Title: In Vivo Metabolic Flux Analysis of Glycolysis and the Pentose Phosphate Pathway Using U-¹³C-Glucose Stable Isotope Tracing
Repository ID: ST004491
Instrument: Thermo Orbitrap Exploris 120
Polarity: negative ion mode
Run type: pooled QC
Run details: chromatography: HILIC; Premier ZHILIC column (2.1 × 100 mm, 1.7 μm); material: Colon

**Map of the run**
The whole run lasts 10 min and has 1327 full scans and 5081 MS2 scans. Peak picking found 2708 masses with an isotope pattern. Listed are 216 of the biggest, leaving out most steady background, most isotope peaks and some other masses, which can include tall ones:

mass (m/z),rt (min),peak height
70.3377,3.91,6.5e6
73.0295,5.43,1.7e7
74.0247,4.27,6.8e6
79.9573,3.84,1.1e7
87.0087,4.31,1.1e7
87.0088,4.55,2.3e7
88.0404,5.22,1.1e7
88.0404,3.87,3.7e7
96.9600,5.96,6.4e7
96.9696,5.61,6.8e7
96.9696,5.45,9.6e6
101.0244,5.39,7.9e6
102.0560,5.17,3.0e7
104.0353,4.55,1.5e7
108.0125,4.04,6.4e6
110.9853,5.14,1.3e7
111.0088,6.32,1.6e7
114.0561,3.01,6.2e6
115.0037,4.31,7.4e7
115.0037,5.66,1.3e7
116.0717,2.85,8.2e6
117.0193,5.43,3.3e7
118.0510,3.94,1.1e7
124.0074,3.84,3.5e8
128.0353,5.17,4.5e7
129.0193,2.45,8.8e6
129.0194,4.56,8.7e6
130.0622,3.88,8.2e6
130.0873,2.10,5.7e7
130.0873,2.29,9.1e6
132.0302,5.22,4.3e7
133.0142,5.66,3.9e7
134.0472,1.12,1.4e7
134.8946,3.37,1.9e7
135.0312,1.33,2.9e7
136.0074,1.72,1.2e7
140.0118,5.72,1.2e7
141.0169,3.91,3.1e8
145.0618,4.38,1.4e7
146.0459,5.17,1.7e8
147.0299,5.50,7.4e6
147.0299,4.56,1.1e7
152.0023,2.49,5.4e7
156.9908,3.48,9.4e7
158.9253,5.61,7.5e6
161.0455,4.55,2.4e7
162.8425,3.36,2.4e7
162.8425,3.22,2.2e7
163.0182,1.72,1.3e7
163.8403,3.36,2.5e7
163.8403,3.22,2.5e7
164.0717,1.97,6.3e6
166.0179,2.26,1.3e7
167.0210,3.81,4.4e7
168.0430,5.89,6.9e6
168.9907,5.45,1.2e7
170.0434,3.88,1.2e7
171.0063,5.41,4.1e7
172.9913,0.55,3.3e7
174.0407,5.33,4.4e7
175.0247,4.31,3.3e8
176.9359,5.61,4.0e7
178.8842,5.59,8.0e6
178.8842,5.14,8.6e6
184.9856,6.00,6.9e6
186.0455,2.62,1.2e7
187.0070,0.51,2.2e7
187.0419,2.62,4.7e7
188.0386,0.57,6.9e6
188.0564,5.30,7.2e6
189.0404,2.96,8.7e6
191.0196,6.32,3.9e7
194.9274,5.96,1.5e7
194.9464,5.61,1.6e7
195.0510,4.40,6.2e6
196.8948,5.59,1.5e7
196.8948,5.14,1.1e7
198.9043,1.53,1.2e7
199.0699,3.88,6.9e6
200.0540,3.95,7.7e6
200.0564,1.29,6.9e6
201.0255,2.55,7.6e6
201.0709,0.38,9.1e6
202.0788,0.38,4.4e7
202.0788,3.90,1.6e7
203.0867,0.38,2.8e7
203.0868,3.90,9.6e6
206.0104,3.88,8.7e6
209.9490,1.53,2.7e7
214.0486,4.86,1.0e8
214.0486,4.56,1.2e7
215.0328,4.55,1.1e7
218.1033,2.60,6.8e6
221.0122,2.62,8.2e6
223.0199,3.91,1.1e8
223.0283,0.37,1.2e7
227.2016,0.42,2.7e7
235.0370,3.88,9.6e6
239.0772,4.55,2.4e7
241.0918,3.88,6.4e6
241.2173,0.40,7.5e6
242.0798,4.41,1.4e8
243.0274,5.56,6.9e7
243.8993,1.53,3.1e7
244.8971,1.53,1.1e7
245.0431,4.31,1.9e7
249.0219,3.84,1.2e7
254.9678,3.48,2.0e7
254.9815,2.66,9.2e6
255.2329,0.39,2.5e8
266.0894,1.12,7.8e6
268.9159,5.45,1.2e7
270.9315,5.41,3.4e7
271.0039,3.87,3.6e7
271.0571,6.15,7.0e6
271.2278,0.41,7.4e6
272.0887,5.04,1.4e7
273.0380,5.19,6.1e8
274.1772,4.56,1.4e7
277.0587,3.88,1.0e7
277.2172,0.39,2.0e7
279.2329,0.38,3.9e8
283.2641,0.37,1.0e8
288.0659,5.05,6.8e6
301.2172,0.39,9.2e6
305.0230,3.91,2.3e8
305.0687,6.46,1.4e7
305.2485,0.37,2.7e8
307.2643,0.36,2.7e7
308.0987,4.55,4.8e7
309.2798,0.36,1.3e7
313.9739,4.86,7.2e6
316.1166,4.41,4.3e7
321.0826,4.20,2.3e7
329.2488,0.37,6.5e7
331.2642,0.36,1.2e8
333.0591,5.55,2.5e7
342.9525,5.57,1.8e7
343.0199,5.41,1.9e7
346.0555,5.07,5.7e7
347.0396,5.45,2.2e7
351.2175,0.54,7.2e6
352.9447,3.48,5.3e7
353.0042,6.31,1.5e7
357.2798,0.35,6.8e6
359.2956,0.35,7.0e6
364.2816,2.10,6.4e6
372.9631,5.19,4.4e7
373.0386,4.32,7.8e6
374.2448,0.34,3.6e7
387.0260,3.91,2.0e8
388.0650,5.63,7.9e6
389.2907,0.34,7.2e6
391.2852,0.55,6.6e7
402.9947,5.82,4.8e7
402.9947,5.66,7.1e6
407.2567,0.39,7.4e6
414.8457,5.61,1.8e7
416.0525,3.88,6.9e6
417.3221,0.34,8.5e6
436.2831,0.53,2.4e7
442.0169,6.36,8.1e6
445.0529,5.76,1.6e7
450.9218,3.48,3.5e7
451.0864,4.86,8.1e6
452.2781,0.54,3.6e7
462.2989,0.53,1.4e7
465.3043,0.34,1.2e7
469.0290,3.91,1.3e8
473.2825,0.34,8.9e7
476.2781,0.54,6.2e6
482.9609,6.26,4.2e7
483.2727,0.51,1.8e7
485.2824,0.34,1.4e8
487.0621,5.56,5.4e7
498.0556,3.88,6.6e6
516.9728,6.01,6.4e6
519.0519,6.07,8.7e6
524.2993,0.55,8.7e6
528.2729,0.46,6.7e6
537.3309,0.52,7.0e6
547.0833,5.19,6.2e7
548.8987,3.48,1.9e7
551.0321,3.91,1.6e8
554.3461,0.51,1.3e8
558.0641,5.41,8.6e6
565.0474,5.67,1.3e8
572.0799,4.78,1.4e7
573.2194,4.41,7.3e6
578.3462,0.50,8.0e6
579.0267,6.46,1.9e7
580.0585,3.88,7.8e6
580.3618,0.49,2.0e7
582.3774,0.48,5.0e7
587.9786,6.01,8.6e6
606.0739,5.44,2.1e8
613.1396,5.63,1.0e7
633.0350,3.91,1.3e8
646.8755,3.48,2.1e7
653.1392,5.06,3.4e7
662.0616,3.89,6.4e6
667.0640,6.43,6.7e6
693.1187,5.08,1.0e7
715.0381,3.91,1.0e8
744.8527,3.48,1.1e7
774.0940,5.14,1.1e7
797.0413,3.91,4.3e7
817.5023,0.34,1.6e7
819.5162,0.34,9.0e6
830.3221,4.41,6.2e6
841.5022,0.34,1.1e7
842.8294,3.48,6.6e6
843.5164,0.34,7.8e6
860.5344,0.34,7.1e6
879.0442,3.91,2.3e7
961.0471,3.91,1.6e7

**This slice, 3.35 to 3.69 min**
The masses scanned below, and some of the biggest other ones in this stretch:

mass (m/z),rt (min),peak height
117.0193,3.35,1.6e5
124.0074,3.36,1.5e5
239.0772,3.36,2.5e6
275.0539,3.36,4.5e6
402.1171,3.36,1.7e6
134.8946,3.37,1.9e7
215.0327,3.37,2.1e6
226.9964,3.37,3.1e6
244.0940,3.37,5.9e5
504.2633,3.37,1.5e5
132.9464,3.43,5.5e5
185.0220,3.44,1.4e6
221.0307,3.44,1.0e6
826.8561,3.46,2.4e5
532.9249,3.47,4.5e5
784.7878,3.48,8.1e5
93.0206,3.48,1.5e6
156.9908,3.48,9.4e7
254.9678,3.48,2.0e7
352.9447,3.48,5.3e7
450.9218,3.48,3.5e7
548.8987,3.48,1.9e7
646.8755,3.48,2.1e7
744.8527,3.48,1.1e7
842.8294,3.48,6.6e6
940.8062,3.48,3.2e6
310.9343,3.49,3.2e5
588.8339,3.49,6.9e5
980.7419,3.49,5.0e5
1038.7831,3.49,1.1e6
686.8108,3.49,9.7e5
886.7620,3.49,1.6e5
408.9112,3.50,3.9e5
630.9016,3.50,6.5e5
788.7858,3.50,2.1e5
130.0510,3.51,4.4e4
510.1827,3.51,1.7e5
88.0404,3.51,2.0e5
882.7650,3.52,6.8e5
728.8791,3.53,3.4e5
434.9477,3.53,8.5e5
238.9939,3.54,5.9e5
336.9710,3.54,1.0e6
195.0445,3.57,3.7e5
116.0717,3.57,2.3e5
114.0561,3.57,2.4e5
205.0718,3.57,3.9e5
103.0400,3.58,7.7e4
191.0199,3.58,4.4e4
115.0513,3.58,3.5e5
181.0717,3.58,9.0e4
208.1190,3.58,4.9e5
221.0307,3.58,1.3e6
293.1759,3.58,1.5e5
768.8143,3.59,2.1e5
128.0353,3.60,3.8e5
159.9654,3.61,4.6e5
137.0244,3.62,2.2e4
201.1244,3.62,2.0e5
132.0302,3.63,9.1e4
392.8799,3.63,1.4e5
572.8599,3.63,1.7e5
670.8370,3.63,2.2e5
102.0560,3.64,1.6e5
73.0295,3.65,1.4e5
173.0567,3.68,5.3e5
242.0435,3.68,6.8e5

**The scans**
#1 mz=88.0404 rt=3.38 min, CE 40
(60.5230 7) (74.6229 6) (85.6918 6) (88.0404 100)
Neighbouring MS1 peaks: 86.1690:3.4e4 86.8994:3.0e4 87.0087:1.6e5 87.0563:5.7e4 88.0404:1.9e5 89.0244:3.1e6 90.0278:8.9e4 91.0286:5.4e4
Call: Composition C3H6NO2-; not identified further. Possibly formed in the source.

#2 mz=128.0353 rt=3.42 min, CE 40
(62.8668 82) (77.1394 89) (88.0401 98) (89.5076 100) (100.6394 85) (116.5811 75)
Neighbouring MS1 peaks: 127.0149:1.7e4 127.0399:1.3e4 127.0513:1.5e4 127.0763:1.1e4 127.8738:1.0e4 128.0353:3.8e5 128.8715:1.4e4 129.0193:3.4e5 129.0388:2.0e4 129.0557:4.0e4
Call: Composition C5H6NO3-; not identified further. A better scan would help confirm this. Some main peaks are unassigned, so the spectrum may be mixed.

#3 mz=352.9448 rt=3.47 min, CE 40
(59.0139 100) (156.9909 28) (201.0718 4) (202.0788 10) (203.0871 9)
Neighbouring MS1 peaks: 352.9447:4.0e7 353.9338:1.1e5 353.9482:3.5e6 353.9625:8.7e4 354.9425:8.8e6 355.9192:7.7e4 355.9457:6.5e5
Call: Likely salt cluster ion: C6H12O10PK2-.

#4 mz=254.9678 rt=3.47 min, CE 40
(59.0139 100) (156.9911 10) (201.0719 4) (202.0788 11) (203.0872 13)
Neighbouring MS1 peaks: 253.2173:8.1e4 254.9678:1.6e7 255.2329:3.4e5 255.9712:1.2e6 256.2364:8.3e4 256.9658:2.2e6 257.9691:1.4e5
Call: Likely salt cluster ion: C4H9O8PK-.

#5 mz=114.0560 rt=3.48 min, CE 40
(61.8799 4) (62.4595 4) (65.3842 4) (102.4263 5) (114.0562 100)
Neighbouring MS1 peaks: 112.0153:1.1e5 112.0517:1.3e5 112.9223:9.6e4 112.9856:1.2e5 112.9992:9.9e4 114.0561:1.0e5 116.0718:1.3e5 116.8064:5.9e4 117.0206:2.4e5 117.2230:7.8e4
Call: Tentative composition C5H8NO2-. A better scan would help confirm this.

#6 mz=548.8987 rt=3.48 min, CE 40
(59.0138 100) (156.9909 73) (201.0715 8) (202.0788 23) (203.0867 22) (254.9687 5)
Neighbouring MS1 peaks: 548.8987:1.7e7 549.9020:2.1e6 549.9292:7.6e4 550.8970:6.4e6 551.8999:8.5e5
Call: Likely salt cluster ion: C6H8O14F6P2Na3-.

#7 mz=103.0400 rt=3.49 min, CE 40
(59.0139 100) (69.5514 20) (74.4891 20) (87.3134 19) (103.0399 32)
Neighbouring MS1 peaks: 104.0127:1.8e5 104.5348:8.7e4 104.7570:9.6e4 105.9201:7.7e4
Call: Composition C4H7O3-; not identified further. A better scan would help confirm this.
Assigned peaks:
59.0139 = C2H3O2- (C2H4O lost)
103.0399 = C4H7O3- precursor

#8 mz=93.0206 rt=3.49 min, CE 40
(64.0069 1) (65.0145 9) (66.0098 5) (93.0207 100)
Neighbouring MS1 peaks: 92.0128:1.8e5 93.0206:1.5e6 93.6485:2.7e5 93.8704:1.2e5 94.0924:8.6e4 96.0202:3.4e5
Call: Ion C3HN4-, likely [M-H]- of C3H2N4; structure open.

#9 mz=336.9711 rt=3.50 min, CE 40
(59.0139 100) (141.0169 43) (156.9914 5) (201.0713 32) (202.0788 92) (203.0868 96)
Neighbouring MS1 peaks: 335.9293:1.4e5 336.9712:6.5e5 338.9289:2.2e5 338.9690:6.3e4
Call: Likely salt cluster ion: C8H12O8NaK2-.

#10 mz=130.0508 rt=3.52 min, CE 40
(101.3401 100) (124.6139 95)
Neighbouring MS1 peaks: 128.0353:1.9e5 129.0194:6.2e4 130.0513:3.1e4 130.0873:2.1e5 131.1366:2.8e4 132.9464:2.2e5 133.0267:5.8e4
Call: Composition C5H8NO3-; not identified further. A better scan would help confirm this. The spectrum may be mixed.

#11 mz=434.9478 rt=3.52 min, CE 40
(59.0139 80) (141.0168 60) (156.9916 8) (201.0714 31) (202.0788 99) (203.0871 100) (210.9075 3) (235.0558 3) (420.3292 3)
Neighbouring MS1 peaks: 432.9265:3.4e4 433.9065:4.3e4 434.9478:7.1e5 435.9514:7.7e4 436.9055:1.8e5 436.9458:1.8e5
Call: Likely salt cluster ion: C8H15O12PNaK2-.

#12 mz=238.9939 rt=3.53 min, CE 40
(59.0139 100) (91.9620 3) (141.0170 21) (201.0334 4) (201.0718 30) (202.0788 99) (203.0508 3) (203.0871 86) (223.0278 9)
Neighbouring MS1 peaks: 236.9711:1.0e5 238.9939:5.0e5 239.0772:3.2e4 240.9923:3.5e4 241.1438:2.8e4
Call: Likely salt cluster ion: C4H9O8PNa-.

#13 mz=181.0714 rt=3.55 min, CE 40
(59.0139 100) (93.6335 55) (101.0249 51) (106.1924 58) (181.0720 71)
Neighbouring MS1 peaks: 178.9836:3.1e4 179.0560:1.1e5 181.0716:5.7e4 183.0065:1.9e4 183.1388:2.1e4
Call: Likely Mannitol, OCC(O)C(O)C(O)C(O)CO or a close isomer (C6H14O6, [M-H]-). A better scan would help confirm this.
Assigned peaks:
59.0139 = C2H3O2- (C4H10O4 lost)
101.0249 = C4H5O3-
181.0720 = C6H13O6- precursor

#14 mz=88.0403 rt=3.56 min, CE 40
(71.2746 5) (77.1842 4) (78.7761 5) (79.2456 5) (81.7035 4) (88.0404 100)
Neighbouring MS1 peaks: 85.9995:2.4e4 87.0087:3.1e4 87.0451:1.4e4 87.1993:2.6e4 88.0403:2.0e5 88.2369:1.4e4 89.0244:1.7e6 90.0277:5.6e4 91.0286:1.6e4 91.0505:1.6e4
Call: Tentative composition C3H6NO2-. Possibly formed in the source.

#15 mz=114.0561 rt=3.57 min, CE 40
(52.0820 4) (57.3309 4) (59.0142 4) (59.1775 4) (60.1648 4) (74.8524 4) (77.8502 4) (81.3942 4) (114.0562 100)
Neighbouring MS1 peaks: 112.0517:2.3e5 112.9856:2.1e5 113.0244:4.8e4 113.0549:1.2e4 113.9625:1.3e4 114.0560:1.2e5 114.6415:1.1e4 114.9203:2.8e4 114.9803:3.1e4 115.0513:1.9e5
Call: Tentative composition C5H8NO2-. A better scan would help confirm this.

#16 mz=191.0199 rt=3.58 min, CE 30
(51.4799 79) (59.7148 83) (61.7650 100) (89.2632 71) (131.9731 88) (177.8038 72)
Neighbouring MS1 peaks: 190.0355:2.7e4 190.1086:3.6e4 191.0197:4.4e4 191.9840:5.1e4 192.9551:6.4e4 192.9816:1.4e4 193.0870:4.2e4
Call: Composition C6H7O7-; not identified further. A better scan would help confirm this. Some main peaks are unassigned, so the spectrum may be mixed.

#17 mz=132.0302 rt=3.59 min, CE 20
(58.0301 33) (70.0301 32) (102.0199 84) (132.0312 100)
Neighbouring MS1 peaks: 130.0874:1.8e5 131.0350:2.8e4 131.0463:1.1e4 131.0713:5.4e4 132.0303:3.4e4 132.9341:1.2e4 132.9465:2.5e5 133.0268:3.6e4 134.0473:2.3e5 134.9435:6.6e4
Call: Ion C4H6NO4-, likely [M-H]- of C4H7NO4; structure open. Class: Carboxylic acids and derivatives.
Possible structures for C4H7NO4 [M-H]- (probability):
3-amino-4-hydroxy-2-oxobutanoic acid, NC(CO)C(=O)C(=O)O: 0.06
2-amino-2-formyl-3-hydroxypropanoic acid, NC(C=O)(CO)C(=O)O: 0.05
2-formamido-3-hydroxypropanoic acid, O=CNC(CO)C(=O)O (in silico): 0.03
none of these: 0.86
Assigned peaks:
58.0301 = C2H4NO- (C2H2O3 lost)
70.0301 = C3H4NO- (CH2O3 lost)
102.0199 = C3H4NO3- (CH2O lost)
132.0312 = C4H6NO4- precursor

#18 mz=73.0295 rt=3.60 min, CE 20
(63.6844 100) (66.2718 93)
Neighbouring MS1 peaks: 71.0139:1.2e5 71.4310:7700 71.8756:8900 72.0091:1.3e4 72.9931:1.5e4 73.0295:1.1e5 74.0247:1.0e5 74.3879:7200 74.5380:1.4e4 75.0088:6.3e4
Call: Composition C3H5O2-; not identified further. Possibly formed in the source. Some main peaks are unassigned, so the spectrum may be mixed.

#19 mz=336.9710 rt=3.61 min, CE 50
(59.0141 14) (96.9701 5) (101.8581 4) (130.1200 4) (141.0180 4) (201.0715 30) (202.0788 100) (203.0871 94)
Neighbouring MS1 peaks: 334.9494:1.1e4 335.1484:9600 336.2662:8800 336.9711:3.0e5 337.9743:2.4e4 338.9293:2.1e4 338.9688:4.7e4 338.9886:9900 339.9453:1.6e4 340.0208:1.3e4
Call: Likely salt cluster ion: C8H12O8NaK2-.

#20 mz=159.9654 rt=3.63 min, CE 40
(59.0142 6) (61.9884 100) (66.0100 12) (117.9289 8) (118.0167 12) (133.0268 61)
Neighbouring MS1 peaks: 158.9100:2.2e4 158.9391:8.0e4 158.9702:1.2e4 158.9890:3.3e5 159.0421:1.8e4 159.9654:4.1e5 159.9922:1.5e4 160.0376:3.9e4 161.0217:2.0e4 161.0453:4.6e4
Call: Likely salt cluster ion: C2H3NO5K-. A better scan would help confirm this.

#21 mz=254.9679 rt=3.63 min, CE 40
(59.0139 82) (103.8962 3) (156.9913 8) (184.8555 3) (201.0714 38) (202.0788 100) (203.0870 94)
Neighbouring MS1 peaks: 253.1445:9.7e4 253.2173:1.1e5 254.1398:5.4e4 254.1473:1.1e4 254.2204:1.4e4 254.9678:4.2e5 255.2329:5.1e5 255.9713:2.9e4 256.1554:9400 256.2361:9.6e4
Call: Likely salt cluster ion: C4H9O8PK-. The spectrum may be mixed.

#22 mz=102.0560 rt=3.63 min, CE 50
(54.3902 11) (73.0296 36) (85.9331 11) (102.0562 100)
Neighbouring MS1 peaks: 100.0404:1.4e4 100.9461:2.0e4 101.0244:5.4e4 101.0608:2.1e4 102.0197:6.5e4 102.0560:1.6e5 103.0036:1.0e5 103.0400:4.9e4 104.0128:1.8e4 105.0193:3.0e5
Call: Ion C4H8NO2-, likely [M-H]- of C4H9NO2; structure open. A better scan would help confirm this.
Assigned peaks:
73.0296 = C3H5O2- (CH3N lost)
102.0562 = C4H8NO2- precursor

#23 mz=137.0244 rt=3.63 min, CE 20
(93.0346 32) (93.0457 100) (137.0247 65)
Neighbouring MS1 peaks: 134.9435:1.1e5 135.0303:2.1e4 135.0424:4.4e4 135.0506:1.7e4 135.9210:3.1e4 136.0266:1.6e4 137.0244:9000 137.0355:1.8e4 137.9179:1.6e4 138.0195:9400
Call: Ion C7H5O3-, likely [M-H]- of C7H6O3; structure open. The spectrum may be mixed.

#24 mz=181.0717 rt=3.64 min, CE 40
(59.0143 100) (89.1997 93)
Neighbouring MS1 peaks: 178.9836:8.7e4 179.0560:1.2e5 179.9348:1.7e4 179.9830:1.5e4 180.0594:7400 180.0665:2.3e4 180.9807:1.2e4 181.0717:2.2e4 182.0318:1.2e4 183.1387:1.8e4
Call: Tentatively Mannitol, OCC(O)C(O)C(O)C(O)CO or a related isomer (C6H14O6, [M-H]-). A better scan would help confirm this.
Assigned peaks:
59.0143 = C2H3O2- (C4H10O4 lost)

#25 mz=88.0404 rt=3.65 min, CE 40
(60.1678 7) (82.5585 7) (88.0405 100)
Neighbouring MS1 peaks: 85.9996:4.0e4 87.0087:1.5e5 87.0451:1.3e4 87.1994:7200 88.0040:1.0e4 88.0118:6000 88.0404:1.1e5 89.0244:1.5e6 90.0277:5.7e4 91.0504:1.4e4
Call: Tentative composition C3H6NO2-. Possibly formed in the source.

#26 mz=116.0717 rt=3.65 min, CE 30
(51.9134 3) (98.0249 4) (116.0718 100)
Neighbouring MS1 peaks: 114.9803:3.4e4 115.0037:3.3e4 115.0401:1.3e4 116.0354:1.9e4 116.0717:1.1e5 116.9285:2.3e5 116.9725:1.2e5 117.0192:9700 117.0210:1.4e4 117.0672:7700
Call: Composition C5H10NO2-; not identified further. A better scan would help confirm this.

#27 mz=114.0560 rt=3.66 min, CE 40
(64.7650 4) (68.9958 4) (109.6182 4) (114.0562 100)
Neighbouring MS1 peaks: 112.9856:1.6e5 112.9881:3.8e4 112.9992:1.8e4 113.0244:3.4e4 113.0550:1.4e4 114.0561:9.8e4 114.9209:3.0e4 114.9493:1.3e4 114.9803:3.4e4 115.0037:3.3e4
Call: Tentative composition C5H8NO2-. A better scan would help confirm this.

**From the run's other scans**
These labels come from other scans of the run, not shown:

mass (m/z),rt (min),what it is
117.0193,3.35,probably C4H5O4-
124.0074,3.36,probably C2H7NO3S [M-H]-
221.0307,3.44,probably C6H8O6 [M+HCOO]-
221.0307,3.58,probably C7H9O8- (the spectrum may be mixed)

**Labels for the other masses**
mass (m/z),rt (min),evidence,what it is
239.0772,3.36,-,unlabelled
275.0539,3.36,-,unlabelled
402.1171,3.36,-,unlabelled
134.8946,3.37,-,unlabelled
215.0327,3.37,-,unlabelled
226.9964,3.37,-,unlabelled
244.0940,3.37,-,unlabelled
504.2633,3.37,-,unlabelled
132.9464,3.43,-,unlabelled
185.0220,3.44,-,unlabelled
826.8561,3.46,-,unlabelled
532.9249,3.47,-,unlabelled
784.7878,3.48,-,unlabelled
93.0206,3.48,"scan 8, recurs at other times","probably C3H2N4 [M-H]- (perhaps background, or a peak's tail)"
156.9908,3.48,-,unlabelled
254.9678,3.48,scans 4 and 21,probably a salt cluster ion
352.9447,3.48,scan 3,probably a salt cluster ion
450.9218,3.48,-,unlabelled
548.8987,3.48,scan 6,probably a salt cluster ion
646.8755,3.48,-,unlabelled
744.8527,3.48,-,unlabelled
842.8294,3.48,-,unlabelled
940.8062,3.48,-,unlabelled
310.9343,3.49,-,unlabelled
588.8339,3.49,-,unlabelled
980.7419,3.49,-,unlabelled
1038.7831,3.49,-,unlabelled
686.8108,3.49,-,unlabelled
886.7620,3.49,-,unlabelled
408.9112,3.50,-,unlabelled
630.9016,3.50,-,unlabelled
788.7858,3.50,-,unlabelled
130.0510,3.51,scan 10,probably C5H8NO3- (the spectrum may be mixed)
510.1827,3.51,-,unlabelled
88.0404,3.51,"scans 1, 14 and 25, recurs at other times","probably C3H6NO2- (perhaps background, or a peak's tail)"
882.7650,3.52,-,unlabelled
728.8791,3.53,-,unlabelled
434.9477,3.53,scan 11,probably a salt cluster ion
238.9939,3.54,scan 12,probably a salt cluster ion
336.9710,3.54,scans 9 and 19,probably a salt cluster ion
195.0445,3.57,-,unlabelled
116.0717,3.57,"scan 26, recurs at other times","probably C5H10NO2- (perhaps background, or a peak's tail)"
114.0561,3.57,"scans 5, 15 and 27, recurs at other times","tentatively C5H8NO2- (perhaps background, or a peak's tail)"
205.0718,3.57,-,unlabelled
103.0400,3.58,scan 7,probably C4H7O3-
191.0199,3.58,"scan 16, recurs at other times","probably C6H7O7- (the spectrum may be mixed) (perhaps background, or a peak's tail)"
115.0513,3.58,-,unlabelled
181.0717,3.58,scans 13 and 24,"likely Mannitol or an isomer, C6H14O6 [M-H]-"
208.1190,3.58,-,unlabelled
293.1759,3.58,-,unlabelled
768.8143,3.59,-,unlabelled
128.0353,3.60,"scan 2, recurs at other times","probably C5H6NO3- (the spectrum may be mixed) (perhaps background, or a peak's tail)"
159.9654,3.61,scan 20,probably a salt cluster ion
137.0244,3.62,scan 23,probably C7H6O3 [M-H]- (the spectrum may be mixed)
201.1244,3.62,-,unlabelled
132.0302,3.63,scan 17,probably C4H7NO4 [M-H]-
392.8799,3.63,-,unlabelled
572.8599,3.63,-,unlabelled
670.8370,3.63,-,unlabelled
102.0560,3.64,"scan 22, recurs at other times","probably C4H9NO2 [M-H]- (perhaps background, or a peak's tail)"
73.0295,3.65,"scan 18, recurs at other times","probably C3H5O2- (the spectrum may be mixed) (perhaps background, or a peak's tail)"
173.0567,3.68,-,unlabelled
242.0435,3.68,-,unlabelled